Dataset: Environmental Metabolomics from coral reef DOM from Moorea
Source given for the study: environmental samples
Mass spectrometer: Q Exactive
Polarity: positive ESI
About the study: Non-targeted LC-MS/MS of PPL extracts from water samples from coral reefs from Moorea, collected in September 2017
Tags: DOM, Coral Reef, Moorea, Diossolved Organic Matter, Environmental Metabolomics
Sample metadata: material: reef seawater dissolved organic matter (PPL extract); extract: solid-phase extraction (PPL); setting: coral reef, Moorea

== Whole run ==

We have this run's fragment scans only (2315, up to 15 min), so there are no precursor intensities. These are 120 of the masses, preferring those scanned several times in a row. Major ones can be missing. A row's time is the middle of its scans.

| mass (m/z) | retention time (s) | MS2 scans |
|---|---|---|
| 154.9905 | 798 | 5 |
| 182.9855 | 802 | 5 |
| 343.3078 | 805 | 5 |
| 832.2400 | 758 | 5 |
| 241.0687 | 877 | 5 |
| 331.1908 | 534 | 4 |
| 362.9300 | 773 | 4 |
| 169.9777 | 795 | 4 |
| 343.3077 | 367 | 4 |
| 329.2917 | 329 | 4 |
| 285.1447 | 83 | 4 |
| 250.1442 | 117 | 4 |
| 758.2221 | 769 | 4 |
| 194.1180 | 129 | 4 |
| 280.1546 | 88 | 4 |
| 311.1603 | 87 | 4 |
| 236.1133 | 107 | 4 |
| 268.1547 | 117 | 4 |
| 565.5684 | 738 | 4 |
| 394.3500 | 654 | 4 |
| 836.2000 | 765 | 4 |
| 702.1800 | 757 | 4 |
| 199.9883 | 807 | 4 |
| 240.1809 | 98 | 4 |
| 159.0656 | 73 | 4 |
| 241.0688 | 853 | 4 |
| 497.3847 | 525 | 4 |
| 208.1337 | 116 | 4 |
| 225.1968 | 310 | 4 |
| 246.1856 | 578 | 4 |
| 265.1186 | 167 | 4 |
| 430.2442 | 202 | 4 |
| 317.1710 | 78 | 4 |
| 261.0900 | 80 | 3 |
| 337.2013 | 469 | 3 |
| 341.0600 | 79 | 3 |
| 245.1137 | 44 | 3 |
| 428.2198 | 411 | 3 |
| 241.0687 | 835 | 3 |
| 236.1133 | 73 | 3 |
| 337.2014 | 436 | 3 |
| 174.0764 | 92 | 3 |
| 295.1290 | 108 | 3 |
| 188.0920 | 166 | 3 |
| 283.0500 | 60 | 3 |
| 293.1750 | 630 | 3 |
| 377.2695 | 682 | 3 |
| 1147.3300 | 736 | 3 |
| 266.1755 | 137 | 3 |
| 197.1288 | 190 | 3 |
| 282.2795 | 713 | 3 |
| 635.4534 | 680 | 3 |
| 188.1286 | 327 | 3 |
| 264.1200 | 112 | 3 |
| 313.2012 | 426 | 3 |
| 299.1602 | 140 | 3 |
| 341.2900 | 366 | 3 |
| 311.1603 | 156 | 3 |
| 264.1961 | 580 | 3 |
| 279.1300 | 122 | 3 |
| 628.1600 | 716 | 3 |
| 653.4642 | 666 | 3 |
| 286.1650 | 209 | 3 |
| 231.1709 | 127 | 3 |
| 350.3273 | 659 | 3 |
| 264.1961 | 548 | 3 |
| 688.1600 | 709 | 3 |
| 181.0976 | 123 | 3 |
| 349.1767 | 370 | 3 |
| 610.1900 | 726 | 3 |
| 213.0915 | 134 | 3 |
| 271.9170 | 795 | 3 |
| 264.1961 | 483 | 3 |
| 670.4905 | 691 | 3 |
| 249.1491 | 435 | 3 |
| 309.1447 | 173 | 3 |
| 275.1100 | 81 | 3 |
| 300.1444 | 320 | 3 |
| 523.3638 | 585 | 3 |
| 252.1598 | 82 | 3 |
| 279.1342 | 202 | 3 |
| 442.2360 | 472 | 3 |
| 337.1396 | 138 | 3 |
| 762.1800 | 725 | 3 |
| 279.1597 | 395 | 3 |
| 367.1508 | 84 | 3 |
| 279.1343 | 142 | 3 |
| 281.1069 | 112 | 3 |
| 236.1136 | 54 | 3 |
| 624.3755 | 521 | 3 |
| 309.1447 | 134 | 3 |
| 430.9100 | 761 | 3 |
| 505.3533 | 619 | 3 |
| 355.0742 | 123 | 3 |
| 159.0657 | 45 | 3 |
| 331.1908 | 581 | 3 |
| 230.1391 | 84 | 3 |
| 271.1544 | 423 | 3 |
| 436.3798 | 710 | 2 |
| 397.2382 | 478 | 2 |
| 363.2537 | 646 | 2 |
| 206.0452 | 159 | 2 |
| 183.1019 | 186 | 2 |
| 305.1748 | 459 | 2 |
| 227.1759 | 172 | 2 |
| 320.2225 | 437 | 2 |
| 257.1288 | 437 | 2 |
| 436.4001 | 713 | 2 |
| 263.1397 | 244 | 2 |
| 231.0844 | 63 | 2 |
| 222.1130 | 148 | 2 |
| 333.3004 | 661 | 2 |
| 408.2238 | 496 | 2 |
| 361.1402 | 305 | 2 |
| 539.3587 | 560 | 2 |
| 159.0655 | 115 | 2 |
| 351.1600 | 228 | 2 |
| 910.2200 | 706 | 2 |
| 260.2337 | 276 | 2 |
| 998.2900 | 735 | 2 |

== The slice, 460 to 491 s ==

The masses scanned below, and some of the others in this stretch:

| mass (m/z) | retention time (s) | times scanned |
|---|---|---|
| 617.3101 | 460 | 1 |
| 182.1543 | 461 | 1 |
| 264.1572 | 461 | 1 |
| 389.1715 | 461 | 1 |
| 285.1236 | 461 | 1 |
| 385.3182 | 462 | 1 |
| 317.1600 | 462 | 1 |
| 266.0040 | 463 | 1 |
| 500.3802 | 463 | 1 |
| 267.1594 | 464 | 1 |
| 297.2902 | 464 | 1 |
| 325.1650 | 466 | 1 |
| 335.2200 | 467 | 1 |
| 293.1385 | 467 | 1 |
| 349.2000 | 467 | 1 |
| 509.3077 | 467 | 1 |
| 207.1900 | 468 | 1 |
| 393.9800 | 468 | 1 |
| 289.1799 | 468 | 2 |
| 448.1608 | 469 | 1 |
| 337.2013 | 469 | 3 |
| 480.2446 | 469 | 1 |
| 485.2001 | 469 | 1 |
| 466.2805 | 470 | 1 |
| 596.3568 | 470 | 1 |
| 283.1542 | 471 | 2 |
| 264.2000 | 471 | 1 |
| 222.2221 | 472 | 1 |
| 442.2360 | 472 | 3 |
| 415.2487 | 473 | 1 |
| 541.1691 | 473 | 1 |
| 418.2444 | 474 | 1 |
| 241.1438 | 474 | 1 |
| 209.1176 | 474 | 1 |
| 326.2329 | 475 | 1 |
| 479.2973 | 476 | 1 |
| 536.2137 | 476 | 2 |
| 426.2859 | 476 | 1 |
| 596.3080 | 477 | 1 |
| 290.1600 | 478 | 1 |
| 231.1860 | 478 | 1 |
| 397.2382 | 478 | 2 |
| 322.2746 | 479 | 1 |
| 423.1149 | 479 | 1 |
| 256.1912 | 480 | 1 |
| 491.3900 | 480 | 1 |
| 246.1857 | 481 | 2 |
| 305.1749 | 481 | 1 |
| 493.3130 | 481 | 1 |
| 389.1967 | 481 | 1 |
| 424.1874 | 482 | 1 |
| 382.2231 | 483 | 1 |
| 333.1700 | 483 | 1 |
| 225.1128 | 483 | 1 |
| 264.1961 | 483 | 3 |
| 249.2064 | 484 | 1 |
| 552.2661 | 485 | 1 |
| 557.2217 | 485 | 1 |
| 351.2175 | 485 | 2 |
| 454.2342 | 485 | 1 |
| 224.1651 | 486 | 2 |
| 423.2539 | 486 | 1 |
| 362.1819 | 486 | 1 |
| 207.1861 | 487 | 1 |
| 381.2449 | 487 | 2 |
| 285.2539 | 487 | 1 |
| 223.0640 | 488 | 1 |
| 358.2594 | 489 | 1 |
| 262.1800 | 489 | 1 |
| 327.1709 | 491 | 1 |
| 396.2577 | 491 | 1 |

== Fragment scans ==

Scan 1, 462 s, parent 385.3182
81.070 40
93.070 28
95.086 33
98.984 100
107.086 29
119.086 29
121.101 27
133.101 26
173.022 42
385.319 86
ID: Low-mass fragments fit 133.101 C10H13+, 121.101 C9H13+, 119.086 C9H11+, 107.086 C8H11+, 95.086 C7H11+, 93.070 C7H9+, 81.070 C6H9+.

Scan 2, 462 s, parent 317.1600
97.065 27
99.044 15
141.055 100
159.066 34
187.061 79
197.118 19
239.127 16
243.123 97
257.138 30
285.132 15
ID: Ion C15H25O7+, likely [M+H]+ of C15H24O7; structure open.
Assigned peaks: 257.138 C13H21O5+ (loss of C2H4O2); 243.123 C12H19O5+ (loss of C3H6O2); 197.118 C11H17O3+; 187.061 C8H11O5+; 159.066 C7H11O4+; 141.055 C7H9O3+; 99.044 C5H7O2+; 97.065 C6H9O+

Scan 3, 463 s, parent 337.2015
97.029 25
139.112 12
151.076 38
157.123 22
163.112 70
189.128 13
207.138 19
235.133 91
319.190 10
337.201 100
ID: Ion formula C19H29O5+; adduct and structure open.
Assigned peaks: 337.201 C19H29O5+ (precursor); 235.133 C14H19O3+; 207.138 C13H19O2+; 189.128 C13H17O+; 163.112 C11H15O+; 157.123 C9H17O2+; 151.076 C9H11O2+; 139.112 C9H15O+; 97.029 C5H5O2+

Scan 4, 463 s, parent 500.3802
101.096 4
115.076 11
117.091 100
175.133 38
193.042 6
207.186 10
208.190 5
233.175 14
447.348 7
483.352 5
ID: Likely PPG (8), CC(O)COC(C)COC(C)COC(C)COC(C)COC(C)COC(C)COC(C)CO (C24H50O9, [M+NH4]+). Likely class: Organooxygen compounds.
Ranked candidates for C24H50O9 [M+NH4]+: 74% PPG (8), CC(O)COC(C)COC(C)COC(C)COC(C)COC(C)COC(C)COC(C)CO; 5% OCCCOCCCOCCCOCCCOCCCOCCCOCCCOCCCO; 4% CC(O)COC(C)COC(C)COC(C)COCC(C)OCC(C)OCC(C)OCC(C)O; 17% other
Assigned peaks: 483.352 C24H51O9+ (loss of NH3); 233.175 C12H25O4+; 175.133 C9H19O3+; 117.091 C6H13O2+; 115.076 C6H11O2+; 101.096 C6H13O+

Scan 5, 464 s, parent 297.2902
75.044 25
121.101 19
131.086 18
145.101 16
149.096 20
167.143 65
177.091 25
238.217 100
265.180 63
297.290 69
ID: Losses from the precursor: C3H9N to 238.217. Low-mass fragments fit 167.143 C11H19O+, 75.044 C3H7O2+.

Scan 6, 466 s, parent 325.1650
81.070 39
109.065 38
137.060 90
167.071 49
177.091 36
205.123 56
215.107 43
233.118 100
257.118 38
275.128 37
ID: Ion C17H25O6+, likely [M+H]+ of C17H24O6; structure open.
Assigned peaks: 275.128 C16H19O4+; 257.118 C16H17O3+; 233.118 C14H17O3+ (loss of C3H8O3); 215.107 C14H15O2+; 205.123 C13H17O2+; 177.091 C11H13O2+; 167.071 C9H11O3+; 137.060 C8H9O2+; 109.065 C7H9O+; 81.070 C6H9+

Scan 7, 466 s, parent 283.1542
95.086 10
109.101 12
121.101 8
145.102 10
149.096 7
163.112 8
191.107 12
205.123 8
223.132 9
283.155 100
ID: Tentative composition C15H23O5+.
Ranked candidates for C15H22O5 [M+H]+: 9% artemisinin, CC1CCC2C(C)C(=O)OC3OC4(C)CCC1C32OO4; 4% COC(=O)C=CC(=O)C1(C)CC(OC(C)=O)CC1(C)C; 87% other
Assigned peaks: 283.155 C15H23O5+ (precursor); 205.123 C13H17O2+ (loss of C2H6O3); 191.107 C12H15O2+ (loss of C3H8O3); 163.112 C11H15O+; 149.096 C10H13O+; 145.102 C11H13+; 121.101 C9H13+; 109.101 C8H13+; 95.086 C7H11+

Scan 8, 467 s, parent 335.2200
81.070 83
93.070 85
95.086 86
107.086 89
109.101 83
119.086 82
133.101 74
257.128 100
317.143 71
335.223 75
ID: Tentative composition C18H32NaO4+. This ion alone may not settle the call.
Assigned peaks: 335.223 C18H32NaO4+ (precursor); 133.101 C10H13+; 119.086 C9H11+; 109.101 C8H13+; 107.086 C8H11+; 95.086 C7H11+; 93.070 C7H9+; 81.070 C6H9+

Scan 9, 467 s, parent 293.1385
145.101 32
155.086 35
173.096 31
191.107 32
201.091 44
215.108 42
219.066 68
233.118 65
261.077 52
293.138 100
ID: Tentative composition C16H21O5+.
Ranked candidates for C16H20O5 [M+H]+: 16% Methoxyamericanolide A, COC12CC(C)C34OC3CC3(C)OC34CC1=C(C)C(=O)O2; 6% COC(=O)CC1C(C)=CCC2C(=O)C=C(OC)C(=O)C21C; 78% other
Assigned peaks: 293.138 C16H21O5+ (precursor); 233.118 C14H17O3+ (loss of C2H4O2); 219.066 C12H11O4+ (loss of C4H10O); 215.108 C14H15O2+ (loss of C2H6O3); 201.091 C13H13O2+ (loss of C3H8O3); 191.107 C12H15O2+; 173.096 C12H13O+; 155.086 C12H11+; 145.101 C11H13+

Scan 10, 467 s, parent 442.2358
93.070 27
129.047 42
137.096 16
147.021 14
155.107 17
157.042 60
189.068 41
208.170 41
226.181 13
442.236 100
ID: Tentative composition C23H37ClNO5+.
Assigned peaks: 442.236 C23H37ClNO5+ (precursor); 226.181 C13H24NO2+; 208.170 C13H22NO+; 189.068 C9H14ClO2+; 157.042 C8H10ClO+; 155.107 C9H15O2+; 147.021 C6H8ClO2+; 137.096 C9H13O+; 129.047 C7H10Cl+; 93.070 C7H9+

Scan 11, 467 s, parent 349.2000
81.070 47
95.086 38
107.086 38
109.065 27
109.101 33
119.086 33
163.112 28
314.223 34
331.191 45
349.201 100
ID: Ion C20H29O5+, likely [M+H]+ of C20H28O5; structure open.
Assigned peaks: 349.201 C20H29O5+ (precursor); 331.191 C20H27O4+ (loss of H2O); 163.112 C11H15O+; 119.086 C9H11+; 109.101 C8H13+; 109.065 C7H9O+; 107.086 C8H11+; 95.086 C7H11+; 81.070 C6H9+

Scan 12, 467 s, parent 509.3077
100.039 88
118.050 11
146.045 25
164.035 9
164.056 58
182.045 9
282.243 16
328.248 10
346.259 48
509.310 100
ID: Low-mass fragments fit 146.045 C5H8NO4+, 118.050 C4H8NO3+, 100.039 C4H6NO2+.

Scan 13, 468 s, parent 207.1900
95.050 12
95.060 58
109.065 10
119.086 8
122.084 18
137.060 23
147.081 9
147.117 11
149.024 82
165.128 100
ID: Not annotated.

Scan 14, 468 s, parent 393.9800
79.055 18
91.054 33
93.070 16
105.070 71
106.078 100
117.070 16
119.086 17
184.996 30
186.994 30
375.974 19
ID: Low-mass fragments fit 119.086 C9H11+, 117.070 C9H9+, 105.070 C8H9+, 93.070 C7H9+, 91.054 C7H7+, 79.055 C6H7+. Commonly read as 91.054 (benzyl or tropylium), though other structures fit. Formula candidates: C10H14NNaO8PS2+, score 0.11.

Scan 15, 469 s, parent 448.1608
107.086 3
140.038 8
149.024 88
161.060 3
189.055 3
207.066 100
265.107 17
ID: Ion C22H26NO9+, likely [M+NH4]+ of C22H22O9; structure open.
Assigned peaks: 265.107 C14H17O5+; 207.066 C11H11O4+; 149.024 C8H5O3+

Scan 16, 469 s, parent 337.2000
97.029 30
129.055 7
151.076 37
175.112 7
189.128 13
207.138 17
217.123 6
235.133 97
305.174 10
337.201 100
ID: Ion C19H29O5+, likely [M+H]+ of C19H28O5; structure open.
Assigned peaks: 337.201 C19H29O5+ (precursor); 235.133 C14H19O3+; 217.123 C14H17O2+; 207.138 C13H19O2+; 189.128 C13H17O+; 175.112 C12H15O+; 151.076 C9H11O2+; 129.055 C6H9O3+; 97.029 C5H5O2+

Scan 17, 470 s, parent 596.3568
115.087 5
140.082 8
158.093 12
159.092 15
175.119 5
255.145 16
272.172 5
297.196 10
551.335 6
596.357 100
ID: [M+H]+ of C31H45N7O5; a weak lead is kahalalide D, CC(C)CCCC1CC(=O)NC(Cc2c[nH]c3ccccc23)C(=O)N2CCCC2C(=O)NC(CCCN=C(N)N)C(=O)O1 or something close to it.
Ranked candidates for C31H45N7O5 [M+H]+: 52% kahalalide D, CC(C)CCCC1CC(=O)NC(Cc2c[nH]c3ccccc23)C(=O)N2CCCC2C(=O)NC(CCCN=C(N)N)C(=O)O1; 48% other
Assigned peaks: 596.357 C31H46N7O5+ (precursor); 551.335 C30H43N6O4+ (loss of CH3NO); 297.196 C19H25N2O+; 272.172 C11H22N5O3+; 255.145 C11H19N4O3+; 175.119 C6H15N4O2+; 159.092 C10H11N2+; 158.093 C6H12N3O2+; 140.082 C6H10N3O+; 115.087 C5H11N2O+

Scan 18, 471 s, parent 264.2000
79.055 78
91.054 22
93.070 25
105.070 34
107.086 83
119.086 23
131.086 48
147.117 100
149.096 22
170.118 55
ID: Unknown.

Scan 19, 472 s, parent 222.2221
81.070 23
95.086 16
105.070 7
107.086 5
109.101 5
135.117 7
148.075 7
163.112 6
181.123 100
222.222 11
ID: Ion formula C15H28N+; adduct and structure open. Much of the strong signal is not assigned to this ion.

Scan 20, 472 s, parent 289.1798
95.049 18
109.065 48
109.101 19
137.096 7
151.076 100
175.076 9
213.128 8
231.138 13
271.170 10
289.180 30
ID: Ion formula C18H25O3+; adduct and structure open.
Assigned peaks: 289.180 C18H25O3+ (precursor); 271.170 C18H23O2+ (loss of H2O); 231.138 C15H19O2+ (loss of C3H6O); 213.128 C15H17O+ (loss of C3H8O2); 175.076 C11H11O2+; 151.076 C9H11O2+; 137.096 C9H13O+; 109.101 C8H13+; 109.065 C7H9O+; 95.049 C6H7O+

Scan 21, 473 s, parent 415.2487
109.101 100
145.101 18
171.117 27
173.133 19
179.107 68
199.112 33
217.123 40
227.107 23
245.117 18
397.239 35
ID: Ion formula C25H35O5+; adduct and structure open.
Assigned peaks: 397.239 C25H33O4+ (loss of H2O); 245.117 C15H17O3+; 227.107 C15H15O2+; 217.123 C14H17O2+; 199.112 C14H15O+; 179.107 C11H15O2+; 173.133 C13H17+; 171.117 C13H15+; 145.101 C11H13+; 109.101 C8H13+

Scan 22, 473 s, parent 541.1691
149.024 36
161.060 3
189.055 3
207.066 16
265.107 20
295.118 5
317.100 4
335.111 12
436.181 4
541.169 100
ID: Ion C26H30NaO11+, likely [M+Na]+ of C26H30O11; structure open.
Assigned peaks: 541.169 C26H30NaO11+ (precursor); 335.111 C15H20NaO7+; 317.100 C15H18NaO6+; 295.118 C15H19O6+; 265.107 C14H17O5+; 207.066 C11H11O4+; 189.055 C11H9O3+; 161.060 C10H9O2+; 149.024 C8H5O3+

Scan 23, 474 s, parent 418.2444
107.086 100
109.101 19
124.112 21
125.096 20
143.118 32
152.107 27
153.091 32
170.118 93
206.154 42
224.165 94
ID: Tentative composition C20H36NO8+. This scan alone may not settle the call.
Assigned peaks: 224.165 C13H22NO2+; 206.154 C13H20NO+; 170.118 C9H16NO2+; 153.091 C9H13O2+; 152.107 C9H14NO+; 125.096 C8H13O+; 124.112 C8H14N+; 109.101 C8H13+; 107.086 C8H11+

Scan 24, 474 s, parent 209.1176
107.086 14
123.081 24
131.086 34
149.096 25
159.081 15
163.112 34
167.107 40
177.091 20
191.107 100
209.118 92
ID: Ion formula C12H17O3+; adduct and structure open.
Assigned peaks: 209.118 C12H17O3+ (precursor); 191.107 C12H15O2+ (loss of H2O); 177.091 C11H13O2+ (loss of CH4O); 167.107 C10H15O2+ (loss of C2H2O); 163.112 C11H15O+ (loss of CH2O2); 159.081 C11H11O+; 149.096 C10H13O+ (loss of C2H4O2); 131.086 C10H11+ (loss of C2H6O3); 123.081 C8H11O+ (loss of C4H6O2); 107.086 C8H11+

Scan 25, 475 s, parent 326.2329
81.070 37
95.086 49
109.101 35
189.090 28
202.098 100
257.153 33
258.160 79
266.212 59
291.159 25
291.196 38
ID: Ion formula C18H32NO4+; adduct and structure open. This scan alone may not settle the call.
Assigned peaks: 291.196 C18H27O3+ (loss of H2O + NH3); 266.212 C16H28NO2+ (loss of C2H4O2); 109.101 C8H13+; 95.086 C7H11+; 81.070 C6H9+

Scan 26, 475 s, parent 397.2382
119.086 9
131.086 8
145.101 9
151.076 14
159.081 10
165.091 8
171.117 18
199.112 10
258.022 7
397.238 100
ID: Ion formula C25H33O4+; adduct and structure open. Likely class: Prenol lipids.
Assigned peaks: 397.238 C25H33O4+ (precursor); 199.112 C14H15O+; 171.117 C13H15+; 165.091 C10H13O2+; 159.081 C11H11O+; 151.076 C9H11O2+; 145.101 C11H13+; 131.086 C10H11+; 119.086 C9H11+

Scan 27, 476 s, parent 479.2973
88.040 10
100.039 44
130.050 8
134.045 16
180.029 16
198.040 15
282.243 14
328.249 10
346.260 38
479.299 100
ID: Tentative composition C22H43N2O9+.
Assigned peaks: 479.299 C22H43N2O9+ (precursor); 346.260 C18H36NO5+; 328.249 C18H34NO4+; 282.243 C17H32NO2+; 198.040 C8H8NO5+; 180.029 C8H6NO4+; 134.045 C4H8NO4+; 130.050 C5H8NO3+; 100.039 C4H6NO2+; 88.040 C3H6NO2+

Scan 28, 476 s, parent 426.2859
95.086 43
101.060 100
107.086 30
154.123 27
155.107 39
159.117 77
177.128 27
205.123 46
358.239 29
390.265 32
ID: Ion C23H40NO6+, likely [M+H]+ of C23H39NO6; structure open.
Assigned peaks: 390.265 C23H36NO4+ (loss of 2 H2O); 358.239 C22H32NO3+; 205.123 C13H17O2+; 177.128 C12H17O+; 159.117 C12H15+; 155.107 C9H15O2+; 154.123 C9H16NO+; 107.086 C8H11+; 101.060 C5H9O2+; 95.086 C7H11+

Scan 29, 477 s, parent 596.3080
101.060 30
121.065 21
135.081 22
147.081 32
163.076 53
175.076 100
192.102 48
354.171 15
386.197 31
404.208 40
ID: Formula candidates: C30H46NO11+, score 0.83. The first would be C30H42O11 as [M+NH4]+. Under C30H46NO11+: assigned product ions: 404.208 C22H30NO6+, 386.197 C22H28NO5+, 192.102 C11H14NO2+, 175.076 C11H11O2+, 163.076 C10H11O2+, 147.081 C10H11O+, 135.081 C9H11O+, 121.065 C8H9O+, 101.060 C5H9O2+.

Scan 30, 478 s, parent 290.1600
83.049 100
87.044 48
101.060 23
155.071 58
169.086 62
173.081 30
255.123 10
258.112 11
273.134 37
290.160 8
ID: Ion C13H24NO6+, likely [M+NH4]+ of C13H20O6; structure open.
Ranked candidates for C13H20O6 [M+NH4]+: 10% CC1CCC(=O)OC(C)CC(=O)OC(C)CC(=O)O1 (in silico); 9% CCC1CC(=O)OC(C)CC(=O)OC(C)CC(=O)O1; 81% other
Assigned peaks: 290.160 C13H24NO6+ (precursor); 273.134 C13H21O6+ (loss of NH3); 255.123 C13H19O5+ (loss of H2O + NH3); 173.081 C8H13O4+; 169.086 C9H13O3+; 155.071 C8H11O3+; 101.060 C5H9O2+; 87.044 C4H7O2+; 83.049 C5H7O+

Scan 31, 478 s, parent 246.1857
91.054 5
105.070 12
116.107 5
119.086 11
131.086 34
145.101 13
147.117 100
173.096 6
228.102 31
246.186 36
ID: Ion formula C16H24NO+; adduct and structure open.
Assigned peaks: 246.186 C16H24NO+ (precursor); 173.096 C12H13O+ (loss of C4H11N); 147.117 C11H15+ (loss of C5H9NO); 145.101 C11H13+; 131.086 C10H11+; 119.086 C9H11+; 116.107 C6H14NO+; 105.070 C8H9+; 91.054 C7H7+

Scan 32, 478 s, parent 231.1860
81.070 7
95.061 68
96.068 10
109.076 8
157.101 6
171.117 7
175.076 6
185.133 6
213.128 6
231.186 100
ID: Tentative composition C15H23N2+.
Assigned peaks: 231.186 C15H23N2+ (precursor); 185.133 C14H17+ (loss of CH6N2); 171.117 C13H15+ (loss of C2H8N2); 157.101 C12H13+ (loss of C3H10N2); 109.076 C6H9N2+; 95.061 C5H7N2+; 81.070 C6H9+

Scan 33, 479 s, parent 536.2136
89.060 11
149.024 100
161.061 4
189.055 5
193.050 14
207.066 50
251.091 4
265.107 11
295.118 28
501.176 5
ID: Appears at about the same time as scan 22, and together they fit one molecule, C26H30O11, as [M+Na]+ there and [M+NH4]+ here. The ion is then C26H34NO11+.
Assigned peaks: 501.176 C26H29O10+ (loss of H2O + NH3); 295.118 C15H19O6+; 265.107 C14H17O5+; 251.091 C13H15O5+; 207.066 C11H11O4+; 193.050 C10H9O4+; 189.055 C11H9O3+; 149.024 C8H5O3+; 89.060 C4H9O2+

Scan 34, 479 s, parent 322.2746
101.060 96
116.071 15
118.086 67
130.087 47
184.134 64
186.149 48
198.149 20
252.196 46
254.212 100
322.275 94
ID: Ion formula C20H36NO2+; adduct and structure open.
Assigned peaks: 322.275 C20H36NO2+ (precursor); 254.212 C15H28NO2+ (loss of C5H8); 252.196 C15H26NO2+ (loss of C5H10); 198.149 C11H20NO2+; 186.149 C10H20NO2+; 184.134 C10H18NO2+; 130.087 C6H12NO2+; 118.086 C5H12NO2+; 116.071 C5H10NO2+; 101.060 C5H9O2+

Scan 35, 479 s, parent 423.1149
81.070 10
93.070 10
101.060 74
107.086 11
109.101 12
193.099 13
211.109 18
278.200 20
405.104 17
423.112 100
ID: Losses from the precursor: H2O to 405.104. Low-mass fragments fit 109.101 C8H13+, 107.086 C8H11+, 101.060 C5H9O2+, 93.070 C7H9+, 81.070 C6H9+.

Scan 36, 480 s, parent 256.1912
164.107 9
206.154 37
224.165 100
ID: Ion C14H26NO3+, likely [M+H]+ of C14H25NO3; structure open.
Assigned peaks: 224.165 C13H22NO2+ (loss of CH4O); 206.154 C13H20NO+

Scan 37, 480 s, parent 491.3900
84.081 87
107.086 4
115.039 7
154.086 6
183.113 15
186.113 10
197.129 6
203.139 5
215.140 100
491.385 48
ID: Low-mass fragments fit 154.086 C8H12NO2+, 115.039 C5H7O3+, 84.081 C5H10N+. Commonly read as 84.081 (lysine or pipecolate immonium), though other structures fit.

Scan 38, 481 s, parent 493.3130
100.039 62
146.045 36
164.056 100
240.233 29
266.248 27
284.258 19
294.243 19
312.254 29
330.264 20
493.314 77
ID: Low-mass fragments fit 146.045 C5H8NO4+, 100.039 C4H6NO2+.

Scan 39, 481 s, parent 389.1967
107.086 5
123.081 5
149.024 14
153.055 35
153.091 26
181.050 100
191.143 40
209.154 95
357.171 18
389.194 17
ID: Ion formula C22H29O6+; adduct and structure open.
Assigned peaks: 389.194 C22H29O6+ (precursor); 357.171 C21H25O5+ (loss of CH4O); 209.154 C13H21O2+; 191.143 C13H19O+; 181.050 C9H9O4+; 153.091 C9H13O2+; 153.055 C8H9O3+; 149.024 C8H5O3+; 123.081 C8H11O+; 107.086 C8H11+

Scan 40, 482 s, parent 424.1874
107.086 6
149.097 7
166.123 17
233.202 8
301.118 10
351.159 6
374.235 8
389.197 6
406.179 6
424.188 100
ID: Ion C23H26N3O5+, likely [M+H]+ of C23H25N3O5; structure open.
Ranked candidates for C23H25N3O5 [M+H]+: 18% CN(C)C(=O)c1cccc(Nc2c(NC3c4ccoc4CCC3(C)C)c(=O)c2=O)c1O; 82% other
Assigned peaks: 424.188 C23H26N3O5+ (precursor); 351.159 C20H21N3O3+•; 166.123 C10H16NO+; 149.097 C10H13O+; 107.086 C8H11+

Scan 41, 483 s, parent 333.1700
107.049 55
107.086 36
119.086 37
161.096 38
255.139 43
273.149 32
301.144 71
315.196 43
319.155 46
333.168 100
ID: Ion formula C19H25O5+; adduct and structure open.
Assigned peaks: 333.168 C19H25O5+ (precursor); 319.155 C18H23O5+ (loss of CH2); 301.144 C18H21O4+ (loss of CH4O); 273.149 C17H21O3+ (loss of C2H4O2); 255.139 C17H19O2+ (loss of C2H6O3); 161.096 C11H13O+; 119.086 C9H11+; 107.086 C8H11+; 107.049 C7H7O+

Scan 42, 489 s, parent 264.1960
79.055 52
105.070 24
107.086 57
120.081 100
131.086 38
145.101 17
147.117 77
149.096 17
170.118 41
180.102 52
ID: Ion formula C16H26NO2+; adduct and structure open.
Assigned peaks: 180.102 C10H14NO2+ (loss of C6H12); 170.118 C9H16NO2+ (loss of C7H10); 149.096 C10H13O+; 147.117 C11H15+; 145.101 C11H13+; 131.086 C10H11+; 120.081 C8H10N+; 107.086 C8H11+; 105.070 C8H9+; 79.055 C6H7+

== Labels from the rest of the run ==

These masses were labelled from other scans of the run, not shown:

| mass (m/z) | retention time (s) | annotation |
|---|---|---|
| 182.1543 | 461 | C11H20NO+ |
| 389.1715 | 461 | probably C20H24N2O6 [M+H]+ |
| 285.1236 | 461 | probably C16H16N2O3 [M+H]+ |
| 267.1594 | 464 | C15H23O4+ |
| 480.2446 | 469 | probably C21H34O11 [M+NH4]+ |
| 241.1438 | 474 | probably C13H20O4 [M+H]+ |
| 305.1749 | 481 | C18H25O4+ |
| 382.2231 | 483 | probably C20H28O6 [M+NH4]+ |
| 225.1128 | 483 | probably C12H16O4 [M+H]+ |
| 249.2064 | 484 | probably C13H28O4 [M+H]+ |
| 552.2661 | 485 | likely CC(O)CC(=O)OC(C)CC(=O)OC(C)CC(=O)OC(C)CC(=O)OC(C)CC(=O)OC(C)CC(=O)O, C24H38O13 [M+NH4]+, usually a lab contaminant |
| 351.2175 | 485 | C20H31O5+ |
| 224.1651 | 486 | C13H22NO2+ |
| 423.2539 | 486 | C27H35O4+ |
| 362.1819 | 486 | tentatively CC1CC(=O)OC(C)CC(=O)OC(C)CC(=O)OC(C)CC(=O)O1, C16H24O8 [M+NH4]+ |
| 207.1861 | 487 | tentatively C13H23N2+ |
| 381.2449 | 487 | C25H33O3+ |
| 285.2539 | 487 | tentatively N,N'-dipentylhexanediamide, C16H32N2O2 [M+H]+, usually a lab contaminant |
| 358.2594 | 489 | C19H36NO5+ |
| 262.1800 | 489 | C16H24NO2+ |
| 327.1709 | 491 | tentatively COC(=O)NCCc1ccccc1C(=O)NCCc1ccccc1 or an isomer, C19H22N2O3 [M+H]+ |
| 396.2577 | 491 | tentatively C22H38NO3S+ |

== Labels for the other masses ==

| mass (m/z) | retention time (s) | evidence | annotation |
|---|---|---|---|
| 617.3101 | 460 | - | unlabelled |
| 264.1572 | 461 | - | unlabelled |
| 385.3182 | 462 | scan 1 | unlabelled |
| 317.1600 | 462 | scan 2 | probably C15H24O7 [M+H]+ |
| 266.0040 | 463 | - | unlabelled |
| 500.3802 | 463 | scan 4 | likely PPG (8), C24H50O9 [M+NH4]+, usually a lab contaminant |
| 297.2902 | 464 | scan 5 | unlabelled |
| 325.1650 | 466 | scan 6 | probably C17H24O6 [M+H]+ |
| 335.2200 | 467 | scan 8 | tentatively C18H32NaO4+ |
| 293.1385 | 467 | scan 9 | tentatively C16H21O5+ |
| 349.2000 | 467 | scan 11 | probably C20H28O5 [M+H]+ |
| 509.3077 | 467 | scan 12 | unlabelled |
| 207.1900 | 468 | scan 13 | unlabelled |
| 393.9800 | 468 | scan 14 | unlabelled |
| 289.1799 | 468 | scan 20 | C18H25O3+ |
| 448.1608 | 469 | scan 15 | probably C22H22O9 [M+NH4]+ |
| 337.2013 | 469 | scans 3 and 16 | probably C19H28O5 [M+H]+ |
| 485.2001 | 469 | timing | probably [M+Na]+ of the molecule that gives 480.2446 (C21H34O11) |
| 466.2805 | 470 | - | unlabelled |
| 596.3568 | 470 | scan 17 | tentatively kahalalide D or an isomer, C31H45N7O5 [M+H]+ |
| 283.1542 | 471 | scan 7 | tentatively C15H23O5+ |
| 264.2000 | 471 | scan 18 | unlabelled |
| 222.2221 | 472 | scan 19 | probably C15H28N+ (the spectrum may be mixed) |
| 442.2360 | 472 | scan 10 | tentatively C23H37ClNO5+ |
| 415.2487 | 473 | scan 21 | C25H35O5+ |
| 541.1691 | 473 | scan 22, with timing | probably [M+Na]+ of the molecule that gives 536.2137 (C26H30O11) |
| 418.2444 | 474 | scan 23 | tentatively C20H36NO8+ |
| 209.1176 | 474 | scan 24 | C12H17O3+ |
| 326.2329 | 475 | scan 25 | probably C18H32NO4+ |
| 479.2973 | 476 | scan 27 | tentatively C22H43N2O9+ |
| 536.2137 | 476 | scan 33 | probably C26H30O11 [M+NH4]+ |
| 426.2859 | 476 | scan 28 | probably C23H39NO6 [M+H]+ |
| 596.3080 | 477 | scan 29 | unlabelled |
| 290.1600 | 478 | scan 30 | probably C13H20O6 [M+NH4]+ |
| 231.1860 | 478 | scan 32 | tentatively C15H23N2+ |
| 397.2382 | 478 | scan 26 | C25H33O4+ |
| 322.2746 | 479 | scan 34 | C20H36NO2+ |
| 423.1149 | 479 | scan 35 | unlabelled |
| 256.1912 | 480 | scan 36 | probably C14H25NO3 [M+H]+ |
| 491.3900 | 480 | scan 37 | unlabelled |
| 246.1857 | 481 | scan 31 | C16H24NO+ |
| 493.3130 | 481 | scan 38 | unlabelled |
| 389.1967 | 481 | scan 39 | C22H29O6+ |
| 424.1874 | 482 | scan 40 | probably C23H25N3O5 [M+H]+ |
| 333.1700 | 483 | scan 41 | C19H25O5+ |
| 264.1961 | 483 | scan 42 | C16H26NO2+ |
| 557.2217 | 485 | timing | probably [M+Na]+ of the molecule that gives 552.2661 (C24H38O13), usually a lab contaminant |
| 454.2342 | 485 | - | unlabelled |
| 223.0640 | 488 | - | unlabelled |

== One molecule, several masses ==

- At 469 s, 2 masses probably come from one molecule, C21H34O11: 480.2446 [M+NH4]+ and 485.2001 [M+Na]+.
- At 476 s, 2 masses probably come from one molecule, C26H30O11: 536.2137 [M+NH4]+ and 541.1691 [M+Na]+.
- At 485 s, 2 masses probably come from one molecule, likely CC(O)CC(=O)OC(C)CC(=O)OC(C)CC(=O)OC(C)CC(=O)OC(C)CC(=O)OC(C)CC(=O)O (C24H38O13), usually a lab contaminant: 552.2661 [M+NH4]+ and 557.2217 [M+Na]+.